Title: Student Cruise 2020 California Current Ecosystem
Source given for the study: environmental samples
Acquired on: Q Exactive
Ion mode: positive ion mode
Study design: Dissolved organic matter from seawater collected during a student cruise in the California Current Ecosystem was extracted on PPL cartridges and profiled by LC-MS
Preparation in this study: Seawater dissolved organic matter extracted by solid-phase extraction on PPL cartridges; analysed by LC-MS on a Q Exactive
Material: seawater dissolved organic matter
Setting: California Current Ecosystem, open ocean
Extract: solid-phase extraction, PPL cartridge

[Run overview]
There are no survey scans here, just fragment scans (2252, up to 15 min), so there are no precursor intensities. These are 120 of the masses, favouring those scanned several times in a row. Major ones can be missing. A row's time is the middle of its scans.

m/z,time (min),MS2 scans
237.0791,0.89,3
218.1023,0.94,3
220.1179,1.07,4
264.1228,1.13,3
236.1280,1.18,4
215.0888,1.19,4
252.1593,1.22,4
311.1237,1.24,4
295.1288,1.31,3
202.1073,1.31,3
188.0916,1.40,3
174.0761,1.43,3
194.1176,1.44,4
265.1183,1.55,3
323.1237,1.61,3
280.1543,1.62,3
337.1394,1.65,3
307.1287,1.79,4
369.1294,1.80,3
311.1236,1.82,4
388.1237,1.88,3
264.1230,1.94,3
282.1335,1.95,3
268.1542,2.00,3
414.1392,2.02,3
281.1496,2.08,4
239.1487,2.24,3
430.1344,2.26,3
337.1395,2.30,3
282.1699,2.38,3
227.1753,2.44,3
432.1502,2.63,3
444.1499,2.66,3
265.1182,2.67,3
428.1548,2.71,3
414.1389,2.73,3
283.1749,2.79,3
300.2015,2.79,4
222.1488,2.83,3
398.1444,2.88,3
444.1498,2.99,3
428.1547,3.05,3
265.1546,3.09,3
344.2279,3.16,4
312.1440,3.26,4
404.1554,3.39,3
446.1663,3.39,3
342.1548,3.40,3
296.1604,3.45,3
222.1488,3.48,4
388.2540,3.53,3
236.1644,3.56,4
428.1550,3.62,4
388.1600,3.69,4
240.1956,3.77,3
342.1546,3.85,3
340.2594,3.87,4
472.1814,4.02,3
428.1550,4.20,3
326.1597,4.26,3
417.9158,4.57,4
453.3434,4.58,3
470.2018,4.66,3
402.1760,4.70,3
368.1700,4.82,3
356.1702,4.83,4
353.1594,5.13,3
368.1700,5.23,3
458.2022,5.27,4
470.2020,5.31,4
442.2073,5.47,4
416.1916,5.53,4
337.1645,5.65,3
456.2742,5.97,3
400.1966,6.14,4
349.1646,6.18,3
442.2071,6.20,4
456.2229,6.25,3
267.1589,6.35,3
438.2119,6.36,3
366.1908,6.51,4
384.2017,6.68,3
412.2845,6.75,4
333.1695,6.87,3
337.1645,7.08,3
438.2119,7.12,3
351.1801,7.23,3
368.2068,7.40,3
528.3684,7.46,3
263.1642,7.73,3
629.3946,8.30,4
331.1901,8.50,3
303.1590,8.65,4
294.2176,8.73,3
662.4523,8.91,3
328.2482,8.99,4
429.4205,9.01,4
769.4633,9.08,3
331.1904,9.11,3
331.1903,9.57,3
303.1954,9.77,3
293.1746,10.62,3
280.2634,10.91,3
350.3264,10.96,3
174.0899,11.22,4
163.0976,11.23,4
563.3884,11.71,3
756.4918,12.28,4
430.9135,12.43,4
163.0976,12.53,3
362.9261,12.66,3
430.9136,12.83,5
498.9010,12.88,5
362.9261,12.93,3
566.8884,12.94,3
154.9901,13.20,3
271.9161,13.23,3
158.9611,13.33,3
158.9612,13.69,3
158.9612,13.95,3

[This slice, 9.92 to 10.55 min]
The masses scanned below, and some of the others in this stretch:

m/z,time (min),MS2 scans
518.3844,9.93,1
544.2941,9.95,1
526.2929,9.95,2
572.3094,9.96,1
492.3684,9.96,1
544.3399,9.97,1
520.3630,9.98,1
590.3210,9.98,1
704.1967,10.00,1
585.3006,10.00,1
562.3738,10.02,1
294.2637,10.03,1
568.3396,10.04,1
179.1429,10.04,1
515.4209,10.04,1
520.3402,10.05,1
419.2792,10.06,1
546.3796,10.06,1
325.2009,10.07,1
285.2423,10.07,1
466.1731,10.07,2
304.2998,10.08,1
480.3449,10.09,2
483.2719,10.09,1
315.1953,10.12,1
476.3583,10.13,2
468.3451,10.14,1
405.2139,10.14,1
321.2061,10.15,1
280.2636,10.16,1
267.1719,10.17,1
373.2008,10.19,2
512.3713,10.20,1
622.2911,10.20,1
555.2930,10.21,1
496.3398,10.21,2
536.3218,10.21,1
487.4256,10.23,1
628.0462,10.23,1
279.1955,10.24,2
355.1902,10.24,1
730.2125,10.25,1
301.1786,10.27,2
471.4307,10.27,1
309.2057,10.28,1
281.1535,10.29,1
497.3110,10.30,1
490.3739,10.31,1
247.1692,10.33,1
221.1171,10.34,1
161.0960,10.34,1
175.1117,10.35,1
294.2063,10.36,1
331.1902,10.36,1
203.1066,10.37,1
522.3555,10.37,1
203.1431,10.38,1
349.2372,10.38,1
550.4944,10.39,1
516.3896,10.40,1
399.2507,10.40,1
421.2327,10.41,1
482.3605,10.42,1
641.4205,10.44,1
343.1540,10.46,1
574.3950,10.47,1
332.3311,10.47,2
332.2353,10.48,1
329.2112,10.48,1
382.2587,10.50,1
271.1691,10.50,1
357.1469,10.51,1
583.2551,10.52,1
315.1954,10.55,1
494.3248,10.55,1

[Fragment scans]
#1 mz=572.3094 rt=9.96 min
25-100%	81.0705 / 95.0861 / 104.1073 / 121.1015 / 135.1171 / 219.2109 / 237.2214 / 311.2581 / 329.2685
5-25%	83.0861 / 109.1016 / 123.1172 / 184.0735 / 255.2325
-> The ion is C25H50NO11S+.
Peaks:
- m/z 81.0705 C6H9+
- m/z 83.0861 C6H11+
- m/z 95.0861 C7H11+
- m/z 109.1016 C8H13+
- m/z 121.1015 C9H13+
- m/z 123.1172 C9H15+
- m/z 135.1171 C10H15+
- m/z 219.2109 C16H27+
- m/z 237.2214 C16H29O+
- m/z 255.2325 C16H31O2+
- m/z 311.2581 C19H35O3+
- m/z 329.2685 C19H37O4+

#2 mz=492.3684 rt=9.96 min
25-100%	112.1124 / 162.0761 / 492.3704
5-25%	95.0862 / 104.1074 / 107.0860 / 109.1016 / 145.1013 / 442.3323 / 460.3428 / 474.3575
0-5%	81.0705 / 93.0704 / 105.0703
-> Best ion formula, uncertain: C29H50NO5+.
Peaks:
- m/z 81.0705 C6H9+
- m/z 93.0704 C7H9+
- m/z 95.0862 C7H11+
- m/z 104.1074 C5H14NO+
- m/z 105.0703 C8H9+
- m/z 107.0860 C8H11+
- m/z 109.1016 C8H13+
- m/z 112.1124 C7H14N+
- m/z 145.1013 C11H13+
- m/z 162.0761 C6H12NO4+
- m/z 442.3323 C28H44NO3+
- m/z 460.3428 C28H46NO4+ loss of CH4O
- m/z 474.3575 C29H48NO4+ loss of H2O
- m/z 492.3704 C29H50NO5+ (precursor)

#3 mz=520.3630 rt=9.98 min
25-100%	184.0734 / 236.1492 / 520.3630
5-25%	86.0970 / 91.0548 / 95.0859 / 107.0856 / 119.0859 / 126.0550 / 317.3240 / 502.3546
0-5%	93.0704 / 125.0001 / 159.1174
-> lyso-DGTS or lyso-DGTA betaine lipid; LDGTS 20:5; C30H49NO6; [M+H]+.
Peaks:
- m/z 91.0548 C7H7+
- m/z 93.0704 C7H9+
- m/z 95.0859 C7H11+
- m/z 107.0856 C8H11+
- m/z 119.0859 C9H11+
- m/z 126.0550 C6H8NO2+
- m/z 159.1174 C12H15+
- m/z 236.1492 C10H22NO5+
- m/z 502.3546 C30H48NO5+ loss of H2O
- m/z 520.3630 C30H50NO6+ (precursor)

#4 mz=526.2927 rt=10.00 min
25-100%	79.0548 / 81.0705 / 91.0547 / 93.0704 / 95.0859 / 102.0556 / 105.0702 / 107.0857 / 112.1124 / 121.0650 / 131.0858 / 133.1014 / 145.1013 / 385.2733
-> The ion is C27H45NO7P+.
Peaks:
- m/z 79.0548 C6H7+
- m/z 81.0705 C6H9+
- m/z 91.0547 C7H7+
- m/z 93.0704 C7H9+
- m/z 95.0859 C7H11+
- m/z 102.0556 C4H8NO2+
- m/z 105.0702 C8H9+
- m/z 107.0857 C8H11+
- m/z 112.1124 C7H14N+
- m/z 121.0650 C8H9O+
- m/z 131.0858 C10H11+
- m/z 133.1014 C10H13+
- m/z 145.1013 C11H13+

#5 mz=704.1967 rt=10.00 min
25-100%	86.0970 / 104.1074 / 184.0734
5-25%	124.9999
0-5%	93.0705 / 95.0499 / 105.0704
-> Small ions: 104.1074 C5H14NO+, 86.0970 C5H12N+. Possible markers: 104.1074 (choline). No confident formula. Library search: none.

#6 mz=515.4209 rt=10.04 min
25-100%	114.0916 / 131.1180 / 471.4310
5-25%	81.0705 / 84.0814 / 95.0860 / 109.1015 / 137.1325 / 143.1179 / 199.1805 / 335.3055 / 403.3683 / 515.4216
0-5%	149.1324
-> Ion C32H55N2O3+, likely [M+H]+ of C32H54N2O3; structure open.
Peaks:
- m/z 81.0705 C6H9+
- m/z 84.0814 C5H10N+
- m/z 95.0860 C7H11+
- m/z 109.1015 C8H13+
- m/z 114.0916 C6H12NO+
- m/z 131.1180 C6H15N2O+
- m/z 137.1325 C10H17+
- m/z 143.1179 C7H15N2O+
- m/z 149.1324 C11H17+
- m/z 199.1805 C11H23N2O+
- m/z 335.3055 C21H39N2O+ loss of C11H16O2
- m/z 403.3683 C26H47N2O+ loss of C6H8O2
- m/z 471.4310 C31H55N2O+ loss of CO2
- m/z 515.4216 C32H55N2O3+ (precursor)

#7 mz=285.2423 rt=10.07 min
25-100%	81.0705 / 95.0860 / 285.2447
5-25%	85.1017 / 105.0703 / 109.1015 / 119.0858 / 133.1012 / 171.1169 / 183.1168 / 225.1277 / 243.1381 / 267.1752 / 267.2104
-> The ion is C17H33O3+.
Peaks:
- m/z 81.0705 C6H9+
- m/z 85.1017 C6H13+
- m/z 95.0860 C7H11+ loss of C10H22O3
- m/z 105.0703 C8H9+
- m/z 109.1015 C8H13+ loss of C9H20O3
- m/z 119.0858 C9H11+
- m/z 133.1012 C10H13+
- m/z 285.2447 C17H33O3+ (precursor)

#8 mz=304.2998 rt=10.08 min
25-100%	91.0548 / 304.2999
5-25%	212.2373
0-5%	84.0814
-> The ion is C21H38N+.
Peaks:
- m/z 84.0814 C5H10N+
- m/z 91.0548 C7H7+
- m/z 212.2373 C14H30N+ loss of C7H8
- m/z 304.2999 C21H38N+ (precursor)

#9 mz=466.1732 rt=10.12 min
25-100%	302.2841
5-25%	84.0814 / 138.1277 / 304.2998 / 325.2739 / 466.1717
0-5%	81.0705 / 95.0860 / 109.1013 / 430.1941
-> Small ions: 138.1277 C9H16N+, 84.0814 C5H10N+. No confident formula. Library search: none.

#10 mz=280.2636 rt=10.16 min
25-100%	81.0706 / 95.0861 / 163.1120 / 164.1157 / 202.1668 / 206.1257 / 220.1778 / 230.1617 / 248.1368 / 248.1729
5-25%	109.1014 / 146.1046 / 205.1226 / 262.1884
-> Ion C18H34NO+, likely [M+NH4]+ of C18H30O; structure open. Much of the strong signal is not assigned to this ion.

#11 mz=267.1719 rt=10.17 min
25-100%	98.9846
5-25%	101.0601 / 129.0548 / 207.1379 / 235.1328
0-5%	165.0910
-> Ion C12H28O4P+, likely [M+H]+ of C12H27O4P; structure open.
Peaks:
- m/z 98.9846 H4O4P+ loss of C12H24

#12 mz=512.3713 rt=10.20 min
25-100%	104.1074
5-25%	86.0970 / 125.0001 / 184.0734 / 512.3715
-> The ion is C25H55NO7P+.
Peaks:
- m/z 86.0970 C5H12N+
- m/z 104.1074 C5H14NO+
- m/z 125.0001 C2H6O4P+
- m/z 184.0734 C5H15NO4P+
- m/z 512.3715 C25H55NO7P+ (precursor)

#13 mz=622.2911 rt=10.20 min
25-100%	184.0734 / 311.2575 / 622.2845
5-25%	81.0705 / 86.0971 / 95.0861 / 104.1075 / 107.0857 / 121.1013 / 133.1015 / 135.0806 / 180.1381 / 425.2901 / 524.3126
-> Small ions: 135.0806 C9H11O+, 133.1015 C10H13+, 121.1013 C9H13+, 107.0857 C8H11+, 104.1075 C5H14NO+, 95.0861 C7H11+, 86.0971 C5H12N+, 81.0705 C6H9+. Possible markers: 104.1075 (choline). No confident formula. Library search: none.

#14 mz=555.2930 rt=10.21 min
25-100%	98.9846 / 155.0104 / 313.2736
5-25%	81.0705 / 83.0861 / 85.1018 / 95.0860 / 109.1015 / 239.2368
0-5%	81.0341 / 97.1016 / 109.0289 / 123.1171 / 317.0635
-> Likely the lipid LPI 16:0 (C25H49O12P, [M+H-H2O]+).
Peaks:
- m/z 81.0341 C5H5O+
- m/z 81.0705 C6H9+
- m/z 83.0861 C6H11+
- m/z 85.1018 C6H13+
- m/z 95.0860 C7H11+
- m/z 97.1016 C7H13+
- m/z 98.9846 H4O4P+
- m/z 109.0289 C6H5O2+
- m/z 109.1015 C8H13+
- m/z 123.1171 C9H15+
- m/z 155.0104 C3H8O5P+
- m/z 239.2368 C16H31O+
- m/z 313.2736 C19H37O3+
- m/z 317.0635 C9H18O10P+

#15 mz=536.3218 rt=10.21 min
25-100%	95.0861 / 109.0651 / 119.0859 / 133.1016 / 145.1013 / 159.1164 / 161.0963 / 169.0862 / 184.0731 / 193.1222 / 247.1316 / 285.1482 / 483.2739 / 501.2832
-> Ion C29H46NO8+, likely [M+NH4]+ of C29H42O8; structure open.
Peaks:
- m/z 95.0861 C7H11+
- m/z 109.0651 C7H9O+
- m/z 119.0859 C9H11+
- m/z 133.1016 C10H13+
- m/z 145.1013 C11H13+
- m/z 159.1164 C12H15+
- m/z 161.0963 C11H13O+
- m/z 169.0862 C9H13O3+
- m/z 193.1222 C12H17O2+
- m/z 483.2739 C29H39O6+ loss of 2 H2O + NH3

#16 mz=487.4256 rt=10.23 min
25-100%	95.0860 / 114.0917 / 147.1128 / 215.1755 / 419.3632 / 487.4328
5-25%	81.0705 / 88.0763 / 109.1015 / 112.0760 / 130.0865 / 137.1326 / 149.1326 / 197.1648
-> Precursor loses C5H8 to 419.3632. Ranked ion formulas (unconfirmed): C31H55N2O2+ 0.79. The first would be C31H54N2O2 as [M+H]+. If C31H55N2O2+: assigned ions: 419.3632 C26H47N2O2+, 215.1755 C11H23N2O2+, 197.1648 C11H21N2O+, 149.1326 C11H17+, 147.1128 C6H15N2O2+, 137.1326 C10H17+, 130.0865 C6H12NO2+, 114.0917 C6H12NO+, 112.0760 C6H10NO+, 109.1015 C8H13+, 95.0860 C7H11+, 88.0763 C4H10NO+, 81.0705 C6H9+. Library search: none.

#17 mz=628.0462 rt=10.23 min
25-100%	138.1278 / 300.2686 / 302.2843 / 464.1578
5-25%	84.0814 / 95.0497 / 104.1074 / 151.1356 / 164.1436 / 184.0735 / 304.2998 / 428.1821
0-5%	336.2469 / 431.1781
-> Small ions: 164.1436 C11H18N+, 138.1278 C9H16N+, 104.1074 C5H14NO+, 95.0497 C6H7O+, 84.0814 C5H10N+. Possible markers: 84.0814 (lysine or pipecolate immonium). No confident formula. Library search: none.

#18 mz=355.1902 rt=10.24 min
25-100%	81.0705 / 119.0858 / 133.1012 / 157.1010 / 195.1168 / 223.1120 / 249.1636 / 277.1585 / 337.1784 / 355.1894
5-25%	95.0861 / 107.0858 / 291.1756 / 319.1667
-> The ion is C22H27O4+.
Peaks:
- m/z 81.0705 C6H9+
- m/z 95.0861 C7H11+
- m/z 107.0858 C8H11+
- m/z 119.0858 C9H11+
- m/z 133.1012 C10H13+
- m/z 157.1010 C12H13+ loss of C10H14O4
- m/z 195.1168 C15H15+ loss of C7H12O4
- m/z 223.1120 C16H15O+ loss of C6H12O3
- m/z 249.1636 C19H21+ loss of C3H6O4
- m/z 277.1585 C20H21O+ loss of C2H6O3
- m/z 291.1756 C21H23O+ loss of CH2O2 + H2O
- m/z 355.1894 C22H27O4+ (precursor)

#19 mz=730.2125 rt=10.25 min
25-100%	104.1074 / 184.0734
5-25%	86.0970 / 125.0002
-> Small ions: 104.1074 C5H14NO+, 86.0970 C5H12N+. Possible markers: 104.1074 (choline). Ranked ion formulas (unconfirmed): C36H37NNaO14+ 0.11. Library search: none.

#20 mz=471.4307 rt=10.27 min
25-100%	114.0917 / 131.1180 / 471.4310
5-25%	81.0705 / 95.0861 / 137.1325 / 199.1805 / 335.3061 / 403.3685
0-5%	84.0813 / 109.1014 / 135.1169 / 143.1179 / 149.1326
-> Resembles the [M+H]+ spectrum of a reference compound (CC(=O)NCCCCNC1CCC2(C)C(CCC3C2CCC2(C)C(C(C)CCCC(C)C)CCC32)C1, m/z 501.4778); the precursor differs by -C2H6. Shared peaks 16, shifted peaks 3. Likely C31H54N2O, observed as [M+H]+. The scaffold is a hypothesis.
Peaks:
- m/z 81.0705 C6H9+
- m/z 95.0861 C7H11+
- m/z 109.1014 C8H13+
- m/z 114.0917 C6H12NO+
- m/z 131.1180 C6H15N2O+
- m/z 135.1169 C10H15+
- m/z 137.1325 C10H17+
- m/z 149.1326 C11H17+
- m/z 471.4310 C31H55N2O+ (precursor)

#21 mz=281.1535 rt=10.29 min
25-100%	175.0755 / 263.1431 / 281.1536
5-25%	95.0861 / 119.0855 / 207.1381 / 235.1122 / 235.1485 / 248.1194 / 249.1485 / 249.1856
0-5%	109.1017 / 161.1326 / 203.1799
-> The ion is C19H21O2+.
Peaks:
- m/z 95.0861 C7H11+ loss of C12H10O2
- m/z 109.1017 C8H13+ loss of C11H8O2
- m/z 119.0855 C9H11+ loss of C10H10O2
- m/z 161.1326 C12H17+ loss of C7H4O2
- m/z 175.0755 C11H11O2+ loss of C8H10
- m/z 235.1122 C17H15O+ loss of C2H6O
- m/z 235.1485 C18H19+ loss of CH2O2
- m/z 263.1431 C19H19O+ loss of H2O
- m/z 281.1536 C19H21O2+ (precursor)

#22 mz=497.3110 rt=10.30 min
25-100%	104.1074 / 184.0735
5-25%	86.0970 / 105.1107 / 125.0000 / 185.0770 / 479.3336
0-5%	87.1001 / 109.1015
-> Small ions: 104.1074 C5H14NO+, 86.0970 C5H12N+. Possible markers: 104.1074 (choline). No confident formula. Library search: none.

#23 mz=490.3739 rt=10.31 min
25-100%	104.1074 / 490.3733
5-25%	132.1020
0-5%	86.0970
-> The ion is C26H52NO7+.
Peaks:
- m/z 104.1074 C5H14NO+
- m/z 132.1020 C6H14NO2+
- m/z 490.3733 C26H52NO7+ (precursor)

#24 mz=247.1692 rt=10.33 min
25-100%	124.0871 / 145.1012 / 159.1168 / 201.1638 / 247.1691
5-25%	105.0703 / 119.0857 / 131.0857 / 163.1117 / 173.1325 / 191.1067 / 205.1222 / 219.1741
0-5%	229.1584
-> The ion is C16H23O2+.
Peaks:
- m/z 105.0703 C8H9+ loss of C8H14O2
- m/z 119.0857 C9H11+ loss of C7H12O2
- m/z 131.0857 C10H11+ loss of C6H12O2
- m/z 145.1012 C11H13+ loss of C5H10O2
- m/z 159.1168 C12H15+ loss of C4H8O2
- m/z 163.1117 C11H15O+ loss of C5H8O
- m/z 173.1325 C13H17+ loss of C3H6O2
- m/z 191.1067 C12H15O2+ loss of C4H8
- m/z 201.1638 C15H21+ loss of CH2O2
- m/z 205.1222 C13H17O2+ loss of C3H6
- m/z 219.1741 C15H23O+ loss of CO
- m/z 229.1584 C16H21O+ loss of H2O
- m/z 247.1691 C16H23O2+ (precursor)

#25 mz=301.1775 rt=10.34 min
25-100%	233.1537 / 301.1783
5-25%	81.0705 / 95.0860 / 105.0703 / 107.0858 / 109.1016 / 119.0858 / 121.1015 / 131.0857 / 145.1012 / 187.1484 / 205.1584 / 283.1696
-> Ion C17H26NaO3+, likely [M+Na]+ of C17H26O3; structure open.
Peaks:
- m/z 81.0705 C6H9+
- m/z 95.0860 C7H11+
- m/z 105.0703 C8H9+ loss of C9H17NaO3
- m/z 107.0858 C8H11+ loss of C9H15NaO3
- m/z 109.1016 C8H13+ loss of C9H13NaO3
- m/z 119.0858 C9H11+ loss of C8H15NaO3
- m/z 121.1015 C9H13+ loss of C8H13NaO3
- m/z 131.0857 C10H11+ loss of C7H15NaO3
- m/z 145.1012 C11H13+ loss of C6H13NaO3
- m/z 187.1484 C14H19+ loss of C3H7NaO3
- m/z 205.1584 C14H21O+ loss of C3H5NaO2
- m/z 233.1537 C15H21O2+ loss of C2H5NaO
- m/z 301.1783 C17H26NaO3+ (precursor)

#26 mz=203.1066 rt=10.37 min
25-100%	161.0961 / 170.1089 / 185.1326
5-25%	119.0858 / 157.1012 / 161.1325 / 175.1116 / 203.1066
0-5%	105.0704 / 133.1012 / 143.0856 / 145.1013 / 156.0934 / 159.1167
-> The ion is C13H15O2+.

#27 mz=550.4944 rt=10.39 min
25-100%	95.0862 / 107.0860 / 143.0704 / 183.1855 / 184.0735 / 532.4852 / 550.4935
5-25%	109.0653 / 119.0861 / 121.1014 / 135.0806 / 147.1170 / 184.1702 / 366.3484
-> Precursor loses H2O to 532.4852. Small ions: 147.1170 C11H15+, 143.0704 C7H11O3+, 135.0806 C9H11O+, 121.1014 C9H13+, 119.0861 C9H11+, 109.0653 C7H9O+, 107.0860 C8H11+, 95.0862 C7H11+. No confident formula. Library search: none.

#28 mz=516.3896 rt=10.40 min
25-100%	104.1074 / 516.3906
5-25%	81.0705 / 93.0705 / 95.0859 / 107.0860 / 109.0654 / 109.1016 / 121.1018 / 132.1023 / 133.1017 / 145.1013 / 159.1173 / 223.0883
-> Tentatively LDGCC 18:1, CCCCCCCCC=CCCCCCCCC(=O)OCC(O)COC(OCC[N+](C)(C)C)C(=O)[O-] or a related isomer (C28H53NO7, [M+H]+). A better scan would help confirm this.
Peaks:
- m/z 81.0705 C6H9+
- m/z 93.0705 C7H9+
- m/z 95.0859 C7H11+
- m/z 104.1074 C5H14NO+
- m/z 107.0860 C8H11+
- m/z 109.0654 C7H9O+
- m/z 109.1016 C8H13+
- m/z 121.1018 C9H13+
- m/z 132.1023 C6H14NO2+
- m/z 133.1017 C10H13+
- m/z 145.1013 C11H13+
- m/z 159.1173 C12H15+
- m/z 516.3906 C28H54NO7+ (precursor)

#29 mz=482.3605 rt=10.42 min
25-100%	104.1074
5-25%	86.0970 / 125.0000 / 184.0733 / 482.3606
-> Likely the lipid LPC O-16:0 (C24H52NO6P, [M+H]+).
Peaks:
- m/z 86.0970 C5H12N+
- m/z 104.1074 C5H14NO+
- m/z 125.0000 C2H6O4P+
- m/z 184.0733 C5H15NO4P+
- m/z 482.3606 C24H53NO6P+ (precursor)

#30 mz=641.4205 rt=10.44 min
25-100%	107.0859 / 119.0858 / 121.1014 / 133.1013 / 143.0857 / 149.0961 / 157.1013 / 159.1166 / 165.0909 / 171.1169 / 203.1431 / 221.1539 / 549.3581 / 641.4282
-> The ion is C42H57O5+. Class: Prenol lipids.
Peaks:
- m/z 107.0859 C8H11+
- m/z 119.0858 C9H11+
- m/z 121.1014 C9H13+
- m/z 133.1013 C10H13+
- m/z 143.0857 C11H11+
- m/z 149.0961 C10H13O+
- m/z 157.1013 C12H13+
- m/z 159.1166 C12H15+
- m/z 165.0909 C10H13O2+
- m/z 171.1169 C13H15+
- m/z 203.1431 C14H19O+
- m/z 221.1539 C14H21O2+
- m/z 549.3581 C35H49O5+ loss of C7H8
- m/z 641.4282 C42H57O5+ (precursor)
Chance of each structure for C42H58O6 [M+H-H2O]+:
- 23% Fucoxanthin, CC(=O)OC1CC(C)(C)C(=C=CC(C)=CC=CC(C)=CC=CC=C(C)C=CC=C(C)C(=O)CC23OC2(C)CC(O)CC3(C)C)C(C)(O)C1
- 77% other

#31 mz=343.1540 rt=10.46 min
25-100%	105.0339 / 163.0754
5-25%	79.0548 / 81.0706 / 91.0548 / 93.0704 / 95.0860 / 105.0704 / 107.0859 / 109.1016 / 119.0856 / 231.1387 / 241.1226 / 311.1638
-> [M+H]+ of C20H22O5; probably Di(propylene glycol) dibenzoate, CC(COCC(C)OC(=O)c1ccccc1)OC(=O)c1ccccc1 or a near isomer. Class: Benzene and substituted derivatives.
Peaks:
- m/z 79.0548 C6H7+
- m/z 81.0706 C6H9+
- m/z 91.0548 C7H7+
- m/z 93.0704 C7H9+
- m/z 95.0860 C7H11+
- m/z 105.0339 C7H5O+
- m/z 105.0704 C8H9+
- m/z 107.0859 C8H11+
- m/z 109.1016 C8H13+
- m/z 119.0856 C9H11+
- m/z 163.0754 C10H11O2+ loss of C10H12O3
- m/z 231.1387 C15H19O2+ loss of C5H4O3
- m/z 241.1226 C16H17O2+ loss of C4H6O3
Chance of each structure for C20H22O5 [M+H]+:
- 14% Di(propylene glycol) dibenzoate, CC(COCC(C)OC(=O)c1ccccc1)OC(=O)c1ccccc1
- 3% 2-(2-benzoyloxypropoxy)propyl benzoate, CC(COC(=O)c1ccccc1)OCC(C)OC(=O)c1ccccc1
- 3% 1-(1-benzoyloxypropoxy)propyl benzoate, CCC(OC(=O)c1ccccc1)OC(CC)OC(=O)c1ccccc1
- 80% other

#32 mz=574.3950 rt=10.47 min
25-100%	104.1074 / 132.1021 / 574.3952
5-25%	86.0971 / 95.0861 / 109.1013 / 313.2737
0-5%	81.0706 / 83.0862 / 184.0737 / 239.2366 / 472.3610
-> Ranked ion formulas (unconfirmed): C30H56NO9+ 0.75. If C30H56NO9+: assigned ions: 313.2737 C19H37O3+, 109.1013 C8H13+, 95.0861 C7H11+. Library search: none.

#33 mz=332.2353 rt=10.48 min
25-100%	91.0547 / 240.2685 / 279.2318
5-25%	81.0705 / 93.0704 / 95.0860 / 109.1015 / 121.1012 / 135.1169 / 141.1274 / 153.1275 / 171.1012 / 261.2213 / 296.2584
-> Precursor loses HCl to 296.2584. Small ions: 153.1275 C10H17O+, 141.1274 C9H17O+, 135.1169 C10H15+, 121.1012 C9H13+, 109.1015 C8H13+, 95.0860 C7H11+, 93.0704 C7H9+, 91.0547 C7H7+, 81.0705 C6H9+. Possible markers: 91.0547 (benzyl or tropylium). No confident formula. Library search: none.

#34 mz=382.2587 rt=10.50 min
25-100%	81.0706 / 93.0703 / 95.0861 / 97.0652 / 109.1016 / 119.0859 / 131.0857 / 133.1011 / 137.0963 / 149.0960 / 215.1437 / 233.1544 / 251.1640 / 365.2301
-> Ion C21H36NO5+, likely [M+NH4]+ of C21H32O5; structure open.
Peaks:
- m/z 81.0706 C6H9+
- m/z 93.0703 C7H9+
- m/z 95.0861 C7H11+
- m/z 97.0652 C6H9O+
- m/z 109.1016 C8H13+
- m/z 119.0859 C9H11+
- m/z 131.0857 C10H11+
- m/z 133.1011 C10H13+
- m/z 137.0963 C9H13O+
- m/z 149.0960 C10H13O+
- m/z 233.1544 C15H21O2+ loss of C6H15NO3
- m/z 251.1640 C15H23O3+ loss of C6H13NO2

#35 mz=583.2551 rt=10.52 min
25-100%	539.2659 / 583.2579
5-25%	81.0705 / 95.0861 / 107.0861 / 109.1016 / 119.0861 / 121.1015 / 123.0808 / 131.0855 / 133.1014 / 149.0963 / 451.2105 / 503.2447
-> Precursor loses CO2 to 539.2659. Small ions: 149.0963 C10H13O+, 133.1014 C10H13+, 131.0855 C10H11+, 123.0808 C8H11O+, 121.1015 C9H13+, 119.0861 C9H11+, 109.1016 C8H13+, 107.0861 C8H11+, 95.0861 C7H11+, 81.0705 C6H9+. Ranked ion formulas (unconfirmed): C32H39O10+ 0.26. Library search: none.

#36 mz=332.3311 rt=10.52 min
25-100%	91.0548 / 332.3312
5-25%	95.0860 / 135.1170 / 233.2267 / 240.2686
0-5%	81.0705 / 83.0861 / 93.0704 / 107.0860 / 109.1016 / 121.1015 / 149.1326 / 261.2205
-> [M]+ of C23H42N; probably Benzyl-dimethyl-tetradecylammonium, CCCCCCCCCCCCCC[N+](C)(C)Cc1ccccc1 or a near isomer. A better scan would help confirm this.
Peaks:
- m/z 81.0705 C6H9+
- m/z 83.0861 C6H11+
- m/z 91.0548 C7H7+
- m/z 93.0704 C7H9+
- m/z 95.0860 C7H11+
- m/z 107.0860 C8H11+
- m/z 109.1016 C8H13+
- m/z 121.1015 C9H13+
- m/z 135.1170 C10H15+ loss of C13H27N
- m/z 149.1326 C11H17+ loss of C12H25N
- m/z 233.2267 C17H29+ loss of C6H13N
- m/z 240.2686 C16H34N+ loss of C7H8
- m/z 332.3312 C23H42N+ (precursor)

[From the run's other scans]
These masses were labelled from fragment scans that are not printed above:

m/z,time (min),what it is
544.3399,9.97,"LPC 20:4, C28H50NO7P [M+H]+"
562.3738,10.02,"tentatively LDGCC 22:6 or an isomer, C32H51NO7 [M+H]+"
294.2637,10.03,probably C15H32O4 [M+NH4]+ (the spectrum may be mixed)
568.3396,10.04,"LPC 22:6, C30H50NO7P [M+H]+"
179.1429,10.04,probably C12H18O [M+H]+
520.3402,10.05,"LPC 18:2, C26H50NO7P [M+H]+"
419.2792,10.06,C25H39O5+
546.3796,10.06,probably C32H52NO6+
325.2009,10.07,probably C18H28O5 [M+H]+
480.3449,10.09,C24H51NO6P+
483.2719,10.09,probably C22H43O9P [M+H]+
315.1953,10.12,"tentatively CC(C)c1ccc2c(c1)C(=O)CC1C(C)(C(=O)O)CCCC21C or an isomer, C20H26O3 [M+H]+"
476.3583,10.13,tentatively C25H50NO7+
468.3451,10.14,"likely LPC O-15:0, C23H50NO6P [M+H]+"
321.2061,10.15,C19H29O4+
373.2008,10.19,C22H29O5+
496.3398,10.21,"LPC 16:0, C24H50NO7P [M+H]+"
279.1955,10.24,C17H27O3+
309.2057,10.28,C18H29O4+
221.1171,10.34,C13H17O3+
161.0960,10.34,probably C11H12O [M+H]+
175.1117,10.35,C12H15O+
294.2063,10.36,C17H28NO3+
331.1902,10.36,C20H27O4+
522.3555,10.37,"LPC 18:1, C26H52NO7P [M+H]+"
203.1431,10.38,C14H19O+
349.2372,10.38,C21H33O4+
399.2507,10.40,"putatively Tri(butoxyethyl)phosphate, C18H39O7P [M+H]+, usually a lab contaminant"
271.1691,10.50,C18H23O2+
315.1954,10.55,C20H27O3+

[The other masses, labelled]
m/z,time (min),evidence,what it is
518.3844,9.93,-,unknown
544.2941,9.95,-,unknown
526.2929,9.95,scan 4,C27H45NO7P+
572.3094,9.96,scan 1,C25H50NO11S+
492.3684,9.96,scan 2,tentatively C29H50NO5+
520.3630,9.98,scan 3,"LDGTS 20:5, C30H49NO6 [M+H]+"
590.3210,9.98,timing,probably [M+Na]+ of the molecule that gives 568.3396 (LPC 22:6)
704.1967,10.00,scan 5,unknown
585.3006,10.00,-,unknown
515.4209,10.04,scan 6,probably C32H54N2O3 [M+H]+
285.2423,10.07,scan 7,C17H33O3+
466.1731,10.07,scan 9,unknown
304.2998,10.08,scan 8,C21H38N+
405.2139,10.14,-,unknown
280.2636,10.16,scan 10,probably C18H30O [M+NH4]+ (the spectrum may be mixed)
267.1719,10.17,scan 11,probably C12H27O4P [M+H]+
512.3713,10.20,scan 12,C25H55NO7P+
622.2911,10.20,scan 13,unknown
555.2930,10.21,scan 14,"likely LPI 16:0, C25H49O12P [M+H-H2O]+"
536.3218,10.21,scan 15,probably C29H42O8 [M+NH4]+
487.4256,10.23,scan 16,unknown
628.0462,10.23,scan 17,unknown
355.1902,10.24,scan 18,C22H27O4+
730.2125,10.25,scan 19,unknown
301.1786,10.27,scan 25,probably C17H26O3 [M+Na]+
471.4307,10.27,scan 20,probably C31H54N2O [M+H]+
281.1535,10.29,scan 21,C19H21O2+
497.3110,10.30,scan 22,unknown
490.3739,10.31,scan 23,C26H52NO7+
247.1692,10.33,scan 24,C16H23O2+
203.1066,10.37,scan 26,probably C13H15O2+
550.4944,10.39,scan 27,unknown
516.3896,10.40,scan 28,"tentatively LDGCC 18:1 or an isomer, C28H53NO7 [M+H]+"
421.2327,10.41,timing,"probably [M+Na]+ of the molecule that gives 399.2507 (putatively Tri(butoxyethyl)phosphate), usually a lab contaminant"
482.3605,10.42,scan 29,"likely LPC O-16:0, C24H52NO6P [M+H]+"
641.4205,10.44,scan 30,C42H57O5+
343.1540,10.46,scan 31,"likely Di(propylene glycol) dibenzoate or an isomer, C20H22O5 [M+H]+, usually a lab contaminant"
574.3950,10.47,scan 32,unknown
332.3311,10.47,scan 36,"likely Benzyl-dimethyl-tetradecylammonium or an isomer, C23H42N [M]+, usually a lab contaminant"
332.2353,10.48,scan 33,unknown
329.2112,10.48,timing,probably [M+H-2H2O]+ of the molecule that gives 382.2587 (C21H32O5)
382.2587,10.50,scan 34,probably C21H32O5 [M+NH4]+
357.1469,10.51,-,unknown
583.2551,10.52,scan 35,unknown
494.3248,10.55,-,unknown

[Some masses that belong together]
- At 10.04 min, 2 masses probably come from one molecule, LPC 22:6 (C30H50NO7P): 568.3396 [M+H]+ and 590.3210 [M+Na]+.
- At 10.40 min, 2 masses probably come from one molecule, putatively Tri(butoxyethyl)phosphate (C18H39O7P), usually a lab contaminant: 399.2507 [M+H]+ and 421.2327 [M+Na]+.
- At 10.50 min, 2 masses probably come from one molecule, C21H32O5: 382.2587 [M+NH4]+ and 329.2112 [M+H-2H2O]+.